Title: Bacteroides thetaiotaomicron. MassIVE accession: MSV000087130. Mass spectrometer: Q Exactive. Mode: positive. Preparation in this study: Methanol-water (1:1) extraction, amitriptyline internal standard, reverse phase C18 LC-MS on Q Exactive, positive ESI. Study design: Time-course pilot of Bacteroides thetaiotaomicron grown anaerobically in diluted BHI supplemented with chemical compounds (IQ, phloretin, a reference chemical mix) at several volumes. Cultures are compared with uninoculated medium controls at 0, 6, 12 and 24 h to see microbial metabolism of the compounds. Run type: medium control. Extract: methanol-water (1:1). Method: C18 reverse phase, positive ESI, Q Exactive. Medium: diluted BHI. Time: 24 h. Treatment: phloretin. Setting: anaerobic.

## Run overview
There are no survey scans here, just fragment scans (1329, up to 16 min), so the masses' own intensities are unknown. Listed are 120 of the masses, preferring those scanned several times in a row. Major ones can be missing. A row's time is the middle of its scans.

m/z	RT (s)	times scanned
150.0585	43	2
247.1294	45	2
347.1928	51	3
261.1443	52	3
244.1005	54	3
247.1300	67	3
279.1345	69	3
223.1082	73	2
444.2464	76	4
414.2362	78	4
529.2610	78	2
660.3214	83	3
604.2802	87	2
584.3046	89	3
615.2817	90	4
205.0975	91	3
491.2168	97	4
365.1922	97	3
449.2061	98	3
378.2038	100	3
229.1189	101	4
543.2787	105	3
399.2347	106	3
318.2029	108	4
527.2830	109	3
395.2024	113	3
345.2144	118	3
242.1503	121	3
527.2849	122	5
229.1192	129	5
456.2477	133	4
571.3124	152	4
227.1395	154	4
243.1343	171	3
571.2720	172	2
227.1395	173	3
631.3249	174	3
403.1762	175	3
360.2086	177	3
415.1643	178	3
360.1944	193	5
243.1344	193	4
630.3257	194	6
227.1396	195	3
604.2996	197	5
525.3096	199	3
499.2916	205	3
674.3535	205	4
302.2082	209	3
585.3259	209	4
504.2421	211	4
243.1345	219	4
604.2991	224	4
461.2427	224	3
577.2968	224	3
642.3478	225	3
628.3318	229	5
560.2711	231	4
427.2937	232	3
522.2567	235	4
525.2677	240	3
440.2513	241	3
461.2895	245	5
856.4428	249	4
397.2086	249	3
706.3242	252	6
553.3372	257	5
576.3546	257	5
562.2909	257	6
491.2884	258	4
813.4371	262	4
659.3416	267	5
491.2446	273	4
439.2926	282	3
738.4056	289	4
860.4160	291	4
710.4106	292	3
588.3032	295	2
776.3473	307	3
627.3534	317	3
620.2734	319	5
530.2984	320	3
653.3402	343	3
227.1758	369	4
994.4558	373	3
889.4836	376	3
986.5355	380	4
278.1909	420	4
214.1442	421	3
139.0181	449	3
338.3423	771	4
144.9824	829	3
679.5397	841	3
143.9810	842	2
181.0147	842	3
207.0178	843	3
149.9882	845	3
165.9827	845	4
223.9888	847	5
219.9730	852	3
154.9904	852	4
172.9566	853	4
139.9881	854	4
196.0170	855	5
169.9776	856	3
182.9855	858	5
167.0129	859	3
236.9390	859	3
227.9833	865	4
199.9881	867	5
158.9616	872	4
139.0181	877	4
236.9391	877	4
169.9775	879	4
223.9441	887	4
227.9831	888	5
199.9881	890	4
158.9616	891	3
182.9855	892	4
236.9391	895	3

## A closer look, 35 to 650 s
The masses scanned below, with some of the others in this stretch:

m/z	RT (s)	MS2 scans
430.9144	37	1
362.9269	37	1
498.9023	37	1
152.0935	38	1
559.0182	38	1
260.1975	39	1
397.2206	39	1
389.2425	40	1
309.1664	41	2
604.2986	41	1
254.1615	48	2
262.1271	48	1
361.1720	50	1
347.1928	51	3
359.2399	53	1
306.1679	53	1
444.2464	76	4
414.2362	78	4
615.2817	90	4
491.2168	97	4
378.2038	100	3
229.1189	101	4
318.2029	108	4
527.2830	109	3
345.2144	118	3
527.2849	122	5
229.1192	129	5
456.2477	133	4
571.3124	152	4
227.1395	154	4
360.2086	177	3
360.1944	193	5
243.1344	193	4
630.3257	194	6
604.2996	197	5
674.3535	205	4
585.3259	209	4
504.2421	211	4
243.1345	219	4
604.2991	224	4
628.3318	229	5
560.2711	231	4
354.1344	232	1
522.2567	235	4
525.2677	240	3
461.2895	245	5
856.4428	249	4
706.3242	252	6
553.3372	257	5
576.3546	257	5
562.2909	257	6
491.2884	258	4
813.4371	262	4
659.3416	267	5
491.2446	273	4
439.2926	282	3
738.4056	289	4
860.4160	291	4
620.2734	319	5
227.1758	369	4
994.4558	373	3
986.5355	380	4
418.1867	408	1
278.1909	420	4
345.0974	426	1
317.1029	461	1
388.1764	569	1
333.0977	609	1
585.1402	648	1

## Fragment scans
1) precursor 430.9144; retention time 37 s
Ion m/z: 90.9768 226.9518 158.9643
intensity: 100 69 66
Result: Likely salt cluster ion.

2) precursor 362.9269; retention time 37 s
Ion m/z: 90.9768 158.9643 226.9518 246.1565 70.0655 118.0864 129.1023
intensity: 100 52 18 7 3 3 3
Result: Likely salt cluster ion.

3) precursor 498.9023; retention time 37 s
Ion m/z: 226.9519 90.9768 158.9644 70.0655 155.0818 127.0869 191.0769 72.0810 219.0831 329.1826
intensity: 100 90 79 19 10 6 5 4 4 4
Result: Likely salt cluster ion.

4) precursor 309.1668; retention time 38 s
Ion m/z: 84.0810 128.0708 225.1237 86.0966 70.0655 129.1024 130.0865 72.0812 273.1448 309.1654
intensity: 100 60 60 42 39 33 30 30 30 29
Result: Tentatively fructosyl-lysine, NC(CCCCNCC(=O)C(O)C(O)C(O)CO)C(=O)O (C12H24N2O7, [M+H]+). This scan alone may not settle the call.
Chance of each structure for C12H24N2O7 [M+H]+: fructosyl-lysine, NC(CCCCNCC(=O)C(O)C(O)C(O)CO)C(=O)O: 66% | NCCCCC(NCC(=O)C(O)C(O)C(O)CO)C(=O)O: 8% | other: 26%
Assigned peaks: 70.0655 C4H8N+ | 72.0812 C4H10N+ | 84.0810 C5H10N+ | 86.0966 C5H12N+ | 128.0708 C6H10NO2+ | 129.1024 C6H13N2O+ | 130.0865 C6H12NO2+ | 225.1237 C11H17N2O3+ | 273.1448 C12H21N2O5+ | 309.1654 C12H25N2O7+ precursor

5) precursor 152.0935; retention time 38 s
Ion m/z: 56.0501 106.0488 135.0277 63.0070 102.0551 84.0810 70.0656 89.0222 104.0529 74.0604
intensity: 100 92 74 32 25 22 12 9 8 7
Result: Tentative composition C6H10N5+.

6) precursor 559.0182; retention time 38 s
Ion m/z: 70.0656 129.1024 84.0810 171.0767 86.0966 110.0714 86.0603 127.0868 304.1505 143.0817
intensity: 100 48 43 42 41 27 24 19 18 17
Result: By mass alone: 171.0767 C7H11N2O3+, 143.0817 C6H11N2O2+, 129.1024 C6H13N2O+, 127.0868 C6H11N2O+, 110.0714 C5H8N3+, 86.0966 C5H12N+, 86.0603 C4H8NO+, 84.0810 C5H10N+, 70.0656 C4H8N+. Commonly read as 110.0714 (histidine immonium), 86.0966 (leucine or isoleucine immonium), 84.0810 (lysine or pipecolate immonium), though other structures fit.

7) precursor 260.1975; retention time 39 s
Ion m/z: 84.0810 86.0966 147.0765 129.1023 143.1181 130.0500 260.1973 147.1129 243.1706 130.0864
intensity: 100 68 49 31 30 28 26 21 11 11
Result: C12H26N3O3+; most likely C12H25N3O3 as [M+H]+. No structure assigned. Likely class: Carboxylic acids and derivatives.
Chance of each structure for C12H25N3O3 [M+H]+: Lysyl-Isoleucine, CCC(C)C(NC(=O)C(N)CCCCN)C(=O)O: 9% | isoleucyl-lysine, CCC(C)C(N)C(=O)NC(CCCCN)C(=O)O: 5% | H-Lys-Leu-OH, CC(C)CC(NC(=O)C(N)CCCCN)C(=O)O: 5% | 6-amino-2-(2-aminohexanoylamino)hexanoic acid, CCCCC(N)C(=O)NC(CCCCN)C(=O)O: 3% | other: 78%
Assigned peaks: 84.0810 C5H10N+ | 86.0966 C5H12N+ | 129.1023 C6H13N2O+ | 130.0500 C5H8NO3+ | 130.0864 C6H12NO2+ | 143.1181 C7H15N2O+ | 147.0765 C5H11N2O3+ | 147.1129 C6H15N2O2+ | 243.1706 C12H23N2O3+ | 260.1973 C12H26N3O3+ precursor

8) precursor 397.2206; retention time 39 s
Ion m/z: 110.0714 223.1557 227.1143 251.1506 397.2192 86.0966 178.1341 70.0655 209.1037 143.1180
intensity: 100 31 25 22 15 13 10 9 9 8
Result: [M+H]+ of C17H28N6O5; a weak lead is CC(C)CC(NC(=O)C(N)Cc1cnc[nH]1)C(=O)NC(CCC(N)=O)C(=O)O or something close to it. Likely class: Polypeptides.
Chance of each structure for C17H28N6O5 [M+H]+: CC(C)CC(NC(=O)C(N)Cc1cnc[nH]1)C(=O)NC(CCC(N)=O)C(=O)O: 6% | CCC(C)C(NC(=O)C(N)Cc1cnc[nH]1)C(=O)NC(CCC(N)=O)C(=O)O: 4% | other: 90%
Assigned peaks: 70.0655 C4H8N+ | 86.0966 C5H12N+ | 110.0714 C5H8N3+ | 143.1180 C7H15N2O+ | 178.1341 C10H16N3+ | 209.1037 C9H13N4O2+ | 223.1557 C11H19N4O+ | 227.1143 C9H15N4O3+ | 251.1506 C12H19N4O2+ | 397.2192 C17H29N6O5+ precursor

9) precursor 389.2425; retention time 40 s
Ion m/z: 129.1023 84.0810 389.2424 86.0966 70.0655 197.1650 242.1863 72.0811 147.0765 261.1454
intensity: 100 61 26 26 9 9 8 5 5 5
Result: By mass alone: 129.1023 C6H13N2O+, 86.0966 C5H12N+, 84.0810 C5H10N+, 72.0811 C4H10N+, 70.0655 C4H8N+. Commonly read as 86.0966 (leucine or isoleucine immonium), 84.0810 (lysine or pipecolate immonium), though other structures fit.

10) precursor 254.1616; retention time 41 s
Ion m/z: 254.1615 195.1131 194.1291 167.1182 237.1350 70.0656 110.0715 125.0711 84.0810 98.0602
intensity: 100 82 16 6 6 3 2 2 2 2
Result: [M+H]+ of C11H19N5O2; a weak lead is Verpacamide A, NC(N)=NCCCC1NC(=O)C2CCCN2C1=O or something close to it. Likely class: Carboxylic acids and derivatives.
Assigned peaks: 167.1182 C9H15N2O+ | 194.1291 C10H16N3O+ | 195.1131 C10H15N2O2+ | 237.1350 C11H17N4O2+ | 254.1615 C11H20N5O2+ precursor

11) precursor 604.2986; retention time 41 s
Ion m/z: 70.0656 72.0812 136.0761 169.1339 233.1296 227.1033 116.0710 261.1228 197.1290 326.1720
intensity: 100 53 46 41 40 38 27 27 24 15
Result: Likely beta-casochemotide-1, CC(C)C(NC(=O)C1CCCN1C(=O)C(N)Cc1ccc(O)cc1)C(=O)NC(CCC(=O)O)C(=O)N1CCCC1C(=O)O or a close isomer (C29H41N5O9, [M+H]+). Likely class: Polypeptides.
Assigned peaks: 70.0656 C4H8N+ | 72.0812 C4H10N+ | 116.0710 C5H10NO2+ | 136.0761 C8H10NO+ | 169.1339 C9H17N2O+ | 197.1290 C10H17N2O2+ | 227.1033 C10H15N2O4+ | 233.1296 C13H17N2O2+ | 326.1720 C15H24N3O5+

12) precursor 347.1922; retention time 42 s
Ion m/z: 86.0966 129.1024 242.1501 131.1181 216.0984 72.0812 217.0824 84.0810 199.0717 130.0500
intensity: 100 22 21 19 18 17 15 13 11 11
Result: [M+H]+ of C14H26N4O6; a weak lead is Ile-Gln-Ser, CCC(C)C(N)C(=O)NC(CCC(N)=O)C(=O)NC(CO)C(=O)O or something close to it. Likely class: Polypeptides.
Chance of each structure for C14H26N4O6 [M+H]+: Ile-Gln-Ser, CCC(C)C(N)C(=O)NC(CCC(N)=O)C(=O)NC(CO)C(=O)O: 20% | Leu-Gln-Ser, CC(C)CC(N)C(=O)NC(CCC(N)=O)C(=O)NC(CO)C(=O)O: 12% | other: 68%
Assigned peaks: 72.0812 C4H10N+ | 84.0810 C5H10N+ | 86.0966 C5H12N+ | 129.1024 C6H13N2O+ | 130.0500 C5H8NO3+ | 131.1181 C6H15N2O+ | 199.0717 C8H11N2O4+ | 216.0984 C8H14N3O4+ | 217.0824 C8H13N2O5+ | 242.1501 C11H20N3O3+

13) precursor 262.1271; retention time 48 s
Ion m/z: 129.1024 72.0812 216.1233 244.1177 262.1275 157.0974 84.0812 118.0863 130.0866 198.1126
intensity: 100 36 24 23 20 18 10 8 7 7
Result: By mass alone: 157.0974 C7H13N2O2+, 130.0866 C6H12NO2+, 129.1024 C6H13N2O+, 118.0863 C5H12NO2+, 84.0812 C5H10N+, 72.0812 C4H10N+.

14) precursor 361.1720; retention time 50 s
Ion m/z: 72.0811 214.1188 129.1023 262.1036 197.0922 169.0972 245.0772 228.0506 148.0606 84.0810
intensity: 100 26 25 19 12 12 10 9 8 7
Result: [M+H]+ of C14H24N4O7; a weak lead is Val-Asn-Glu, CC(C)C(N)C(=O)NC(CC(N)=O)C(=O)NC(CCC(=O)O)C(=O)O or something close to it.
Assigned peaks: 72.0811 C4H10N+ | 84.0810 C5H10N+ | 129.1023 C6H13N2O+ | 148.0606 C5H10NO4+ | 169.0972 C8H13N2O2+ | 197.0922 C9H13N2O3+ | 214.1188 C9H16N3O3+ | 228.0506 C9H10NO6+ | 245.0772 C9H13N2O6+ | 262.1036 C9H16N3O6+

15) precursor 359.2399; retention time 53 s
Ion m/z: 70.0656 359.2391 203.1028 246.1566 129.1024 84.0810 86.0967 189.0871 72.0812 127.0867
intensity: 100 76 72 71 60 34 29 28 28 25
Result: Tentative composition C15H31N6O4+.
Assigned peaks: 70.0656 C4H8N+ | 72.0812 C4H10N+ | 84.0810 C5H10N+ | 86.0967 C5H12N+ | 127.0867 C6H11N2O+ | 129.1024 C6H13N2O+ | 189.0871 C7H13N2O4+ | 203.1028 C8H15N2O4+ | 246.1566 C9H20N5O3+ | 359.2391 C15H31N6O4+ precursor

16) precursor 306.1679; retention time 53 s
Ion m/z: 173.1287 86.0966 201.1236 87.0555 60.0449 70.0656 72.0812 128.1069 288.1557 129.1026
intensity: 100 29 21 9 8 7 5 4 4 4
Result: C12H24N3O6+; most likely C12H23N3O6 as [M+H]+. No structure assigned. Likely class: Polypeptides.
Chance of each structure for C12H23N3O6 [M+H]+: Ser-Leu-Ser, CC(C)CC(NC(=O)C(N)CO)C(=O)NC(CO)C(=O)O: 16% | Ser-Ile-Ser, CCC(C)C(NC(=O)C(N)CO)C(=O)NC(CO)C(=O)O: 4% | other: 80%
Assigned peaks: 60.0449 C2H6NO+ | 70.0656 C4H8N+ | 72.0812 C4H10N+ | 86.0966 C5H12N+ | 87.0555 C3H7N2O+ | 128.1069 C7H14NO+ | 129.1026 C6H13N2O+ | 173.1287 C8H17N2O2+ | 201.1236 C9H17N2O3+ | 288.1557 C12H22N3O5+

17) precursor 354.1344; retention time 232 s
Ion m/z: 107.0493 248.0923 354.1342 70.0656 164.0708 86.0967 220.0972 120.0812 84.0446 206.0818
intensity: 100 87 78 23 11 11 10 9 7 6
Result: Tentative composition C20H20NO5+.
Assigned peaks: 70.0656 C4H8N+ | 84.0446 C4H6NO+ | 86.0967 C5H12N+ | 107.0493 C7H7O+ | 120.0812 C8H10N+ | 164.0708 C9H10NO2+ | 206.0818 C11H12NO3+ | 220.0972 C12H14NO3+ | 248.0923 C13H14NO4+ | 354.1342 C20H20NO5+ precursor

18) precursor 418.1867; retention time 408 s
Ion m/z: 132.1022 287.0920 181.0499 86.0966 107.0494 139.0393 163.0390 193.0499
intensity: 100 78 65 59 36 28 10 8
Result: Composition C22H28NO7+; not identified further.
Assigned peaks: 86.0966 C5H12N+ | 107.0494 C7H7O+ | 132.1022 C6H14NO2+ | 139.0393 C7H7O3+ | 163.0390 C9H7O3+ | 181.0499 C9H9O4+ | 193.0499 C10H9O4+ | 287.0920 C16H15O5+

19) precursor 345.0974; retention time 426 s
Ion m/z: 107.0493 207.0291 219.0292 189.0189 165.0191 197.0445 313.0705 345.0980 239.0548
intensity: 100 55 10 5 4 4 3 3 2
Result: Composition C18H17O7+; not identified further.
Assigned peaks: 107.0493 C7H7O+ | 165.0191 C8H5O4+ | 207.0291 C10H7O5+ | 219.0292 C11H7O5+ | 345.0980 C18H17O7+ precursor

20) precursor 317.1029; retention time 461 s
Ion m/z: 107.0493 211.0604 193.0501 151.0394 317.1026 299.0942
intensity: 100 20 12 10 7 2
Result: C17H17O6+; most likely C17H16O6 as [M+H]+. No structure assigned.
Assigned peaks: 107.0493 C7H7O+ | 151.0394 C8H7O3+ | 193.0501 C10H9O4+ | 211.0604 C10H11O5+ | 317.1026 C17H17O6+ precursor

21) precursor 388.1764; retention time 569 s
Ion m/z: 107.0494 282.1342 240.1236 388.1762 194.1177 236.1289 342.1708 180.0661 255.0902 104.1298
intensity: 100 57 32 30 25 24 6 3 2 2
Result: C21H26NO6+; most likely C21H25NO6 as [M+H]+. No structure assigned.
Assigned peaks: 107.0494 C7H7O+ | 194.1177 C11H16NO2+ | 236.1289 C13H18NO3+ | 240.1236 C12H18NO4+ | 282.1342 C14H20NO5+ | 342.1708 C20H24NO4+ | 388.1762 C21H26NO6+ precursor

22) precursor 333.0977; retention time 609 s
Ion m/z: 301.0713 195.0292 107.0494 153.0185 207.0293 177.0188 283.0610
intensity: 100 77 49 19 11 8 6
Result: C17H17O7+; most likely C17H16O7 as [M+H]+. No structure assigned.
Assigned peaks: 107.0494 C7H7O+ | 153.0185 C7H5O4+ | 177.0188 C9H5O4+ | 195.0292 C9H7O5+ | 207.0293 C10H7O5+ | 283.0610 C16H11O5+ | 301.0713 C16H13O6+

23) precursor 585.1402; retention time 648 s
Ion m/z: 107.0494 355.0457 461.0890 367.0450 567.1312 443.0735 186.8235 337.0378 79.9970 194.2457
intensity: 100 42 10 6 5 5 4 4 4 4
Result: Composition C32H25O11+; not identified further.
Assigned peaks: 107.0494 C7H7O+ | 355.0457 C18H11O8+ | 367.0450 C19H11O8+ | 461.0890 C25H17O9+ | 567.1312 C32H23O10+

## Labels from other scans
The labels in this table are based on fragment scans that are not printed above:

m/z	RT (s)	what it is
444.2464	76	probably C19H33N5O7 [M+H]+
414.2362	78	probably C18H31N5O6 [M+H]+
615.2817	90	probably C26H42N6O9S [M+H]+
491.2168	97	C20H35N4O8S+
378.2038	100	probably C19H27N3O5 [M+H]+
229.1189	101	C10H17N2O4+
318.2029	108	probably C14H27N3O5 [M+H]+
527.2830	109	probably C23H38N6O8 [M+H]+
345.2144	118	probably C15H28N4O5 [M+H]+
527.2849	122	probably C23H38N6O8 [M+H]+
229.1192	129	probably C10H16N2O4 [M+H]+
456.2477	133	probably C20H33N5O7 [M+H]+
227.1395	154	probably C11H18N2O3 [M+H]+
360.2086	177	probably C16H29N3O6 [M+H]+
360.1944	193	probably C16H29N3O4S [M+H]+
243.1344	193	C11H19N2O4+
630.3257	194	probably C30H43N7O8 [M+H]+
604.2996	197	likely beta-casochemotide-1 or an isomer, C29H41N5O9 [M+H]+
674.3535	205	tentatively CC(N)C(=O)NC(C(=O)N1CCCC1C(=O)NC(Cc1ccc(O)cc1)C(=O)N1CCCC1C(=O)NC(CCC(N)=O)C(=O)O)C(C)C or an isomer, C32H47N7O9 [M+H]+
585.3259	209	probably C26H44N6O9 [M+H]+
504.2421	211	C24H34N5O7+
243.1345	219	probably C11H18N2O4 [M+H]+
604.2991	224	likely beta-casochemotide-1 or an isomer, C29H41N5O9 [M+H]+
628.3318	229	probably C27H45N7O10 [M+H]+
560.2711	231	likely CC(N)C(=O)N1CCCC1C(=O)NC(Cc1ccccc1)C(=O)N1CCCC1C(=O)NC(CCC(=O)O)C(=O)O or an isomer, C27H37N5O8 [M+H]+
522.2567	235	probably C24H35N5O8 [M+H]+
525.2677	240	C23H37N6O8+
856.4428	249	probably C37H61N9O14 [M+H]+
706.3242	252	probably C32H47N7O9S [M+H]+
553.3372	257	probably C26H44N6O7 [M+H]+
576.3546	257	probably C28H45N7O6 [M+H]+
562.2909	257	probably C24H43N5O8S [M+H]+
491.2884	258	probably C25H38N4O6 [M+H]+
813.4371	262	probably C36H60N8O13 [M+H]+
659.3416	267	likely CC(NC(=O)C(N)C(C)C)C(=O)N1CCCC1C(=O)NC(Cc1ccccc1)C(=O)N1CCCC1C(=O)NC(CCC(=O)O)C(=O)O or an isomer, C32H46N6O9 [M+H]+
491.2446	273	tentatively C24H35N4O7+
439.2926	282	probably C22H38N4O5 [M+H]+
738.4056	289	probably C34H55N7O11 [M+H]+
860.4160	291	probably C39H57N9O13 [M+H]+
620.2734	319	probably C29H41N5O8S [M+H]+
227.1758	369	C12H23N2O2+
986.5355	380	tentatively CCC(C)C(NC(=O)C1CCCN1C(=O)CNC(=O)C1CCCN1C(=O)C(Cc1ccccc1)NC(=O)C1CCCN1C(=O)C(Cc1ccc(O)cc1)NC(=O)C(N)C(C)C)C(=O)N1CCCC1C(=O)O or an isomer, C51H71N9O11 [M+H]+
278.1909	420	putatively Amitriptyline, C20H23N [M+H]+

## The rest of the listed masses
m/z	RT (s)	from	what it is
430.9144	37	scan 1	probably a salt cluster ion
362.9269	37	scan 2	probably a salt cluster ion
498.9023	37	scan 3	probably a salt cluster ion
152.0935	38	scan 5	tentatively C6H10N5+
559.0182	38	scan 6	not assigned
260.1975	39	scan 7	probably C12H25N3O3 [M+H]+
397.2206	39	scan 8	tentatively CC(C)CC(NC(=O)C(N)Cc1cnc[nH]1)C(=O)NC(CCC(N)=O)C(=O)O or an isomer, C17H28N6O5 [M+H]+
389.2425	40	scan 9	not assigned
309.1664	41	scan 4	tentatively fructosyl-lysine, C12H24N2O7 [M+H]+
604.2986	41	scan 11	likely beta-casochemotide-1 or an isomer, C29H41N5O9 [M+H]+
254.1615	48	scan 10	tentatively Verpacamide A or an isomer, C11H19N5O2 [M+H]+
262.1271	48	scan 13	not assigned
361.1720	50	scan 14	tentatively Val-Asn-Glu or an isomer, C14H24N4O7 [M+H]+
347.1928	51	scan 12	tentatively Ile-Gln-Ser or an isomer, C14H26N4O6 [M+H]+
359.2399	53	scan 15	tentatively C15H31N6O4+
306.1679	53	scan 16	probably C12H23N3O6 [M+H]+
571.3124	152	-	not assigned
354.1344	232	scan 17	tentatively C20H20NO5+
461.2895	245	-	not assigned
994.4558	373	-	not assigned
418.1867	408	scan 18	C22H28NO7+
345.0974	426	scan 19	C18H17O7+
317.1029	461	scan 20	probably C17H16O6 [M+H]+
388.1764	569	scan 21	probably C21H25NO6 [M+H]+
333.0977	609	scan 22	probably C17H16O7 [M+H]+
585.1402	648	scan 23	C32H25O11+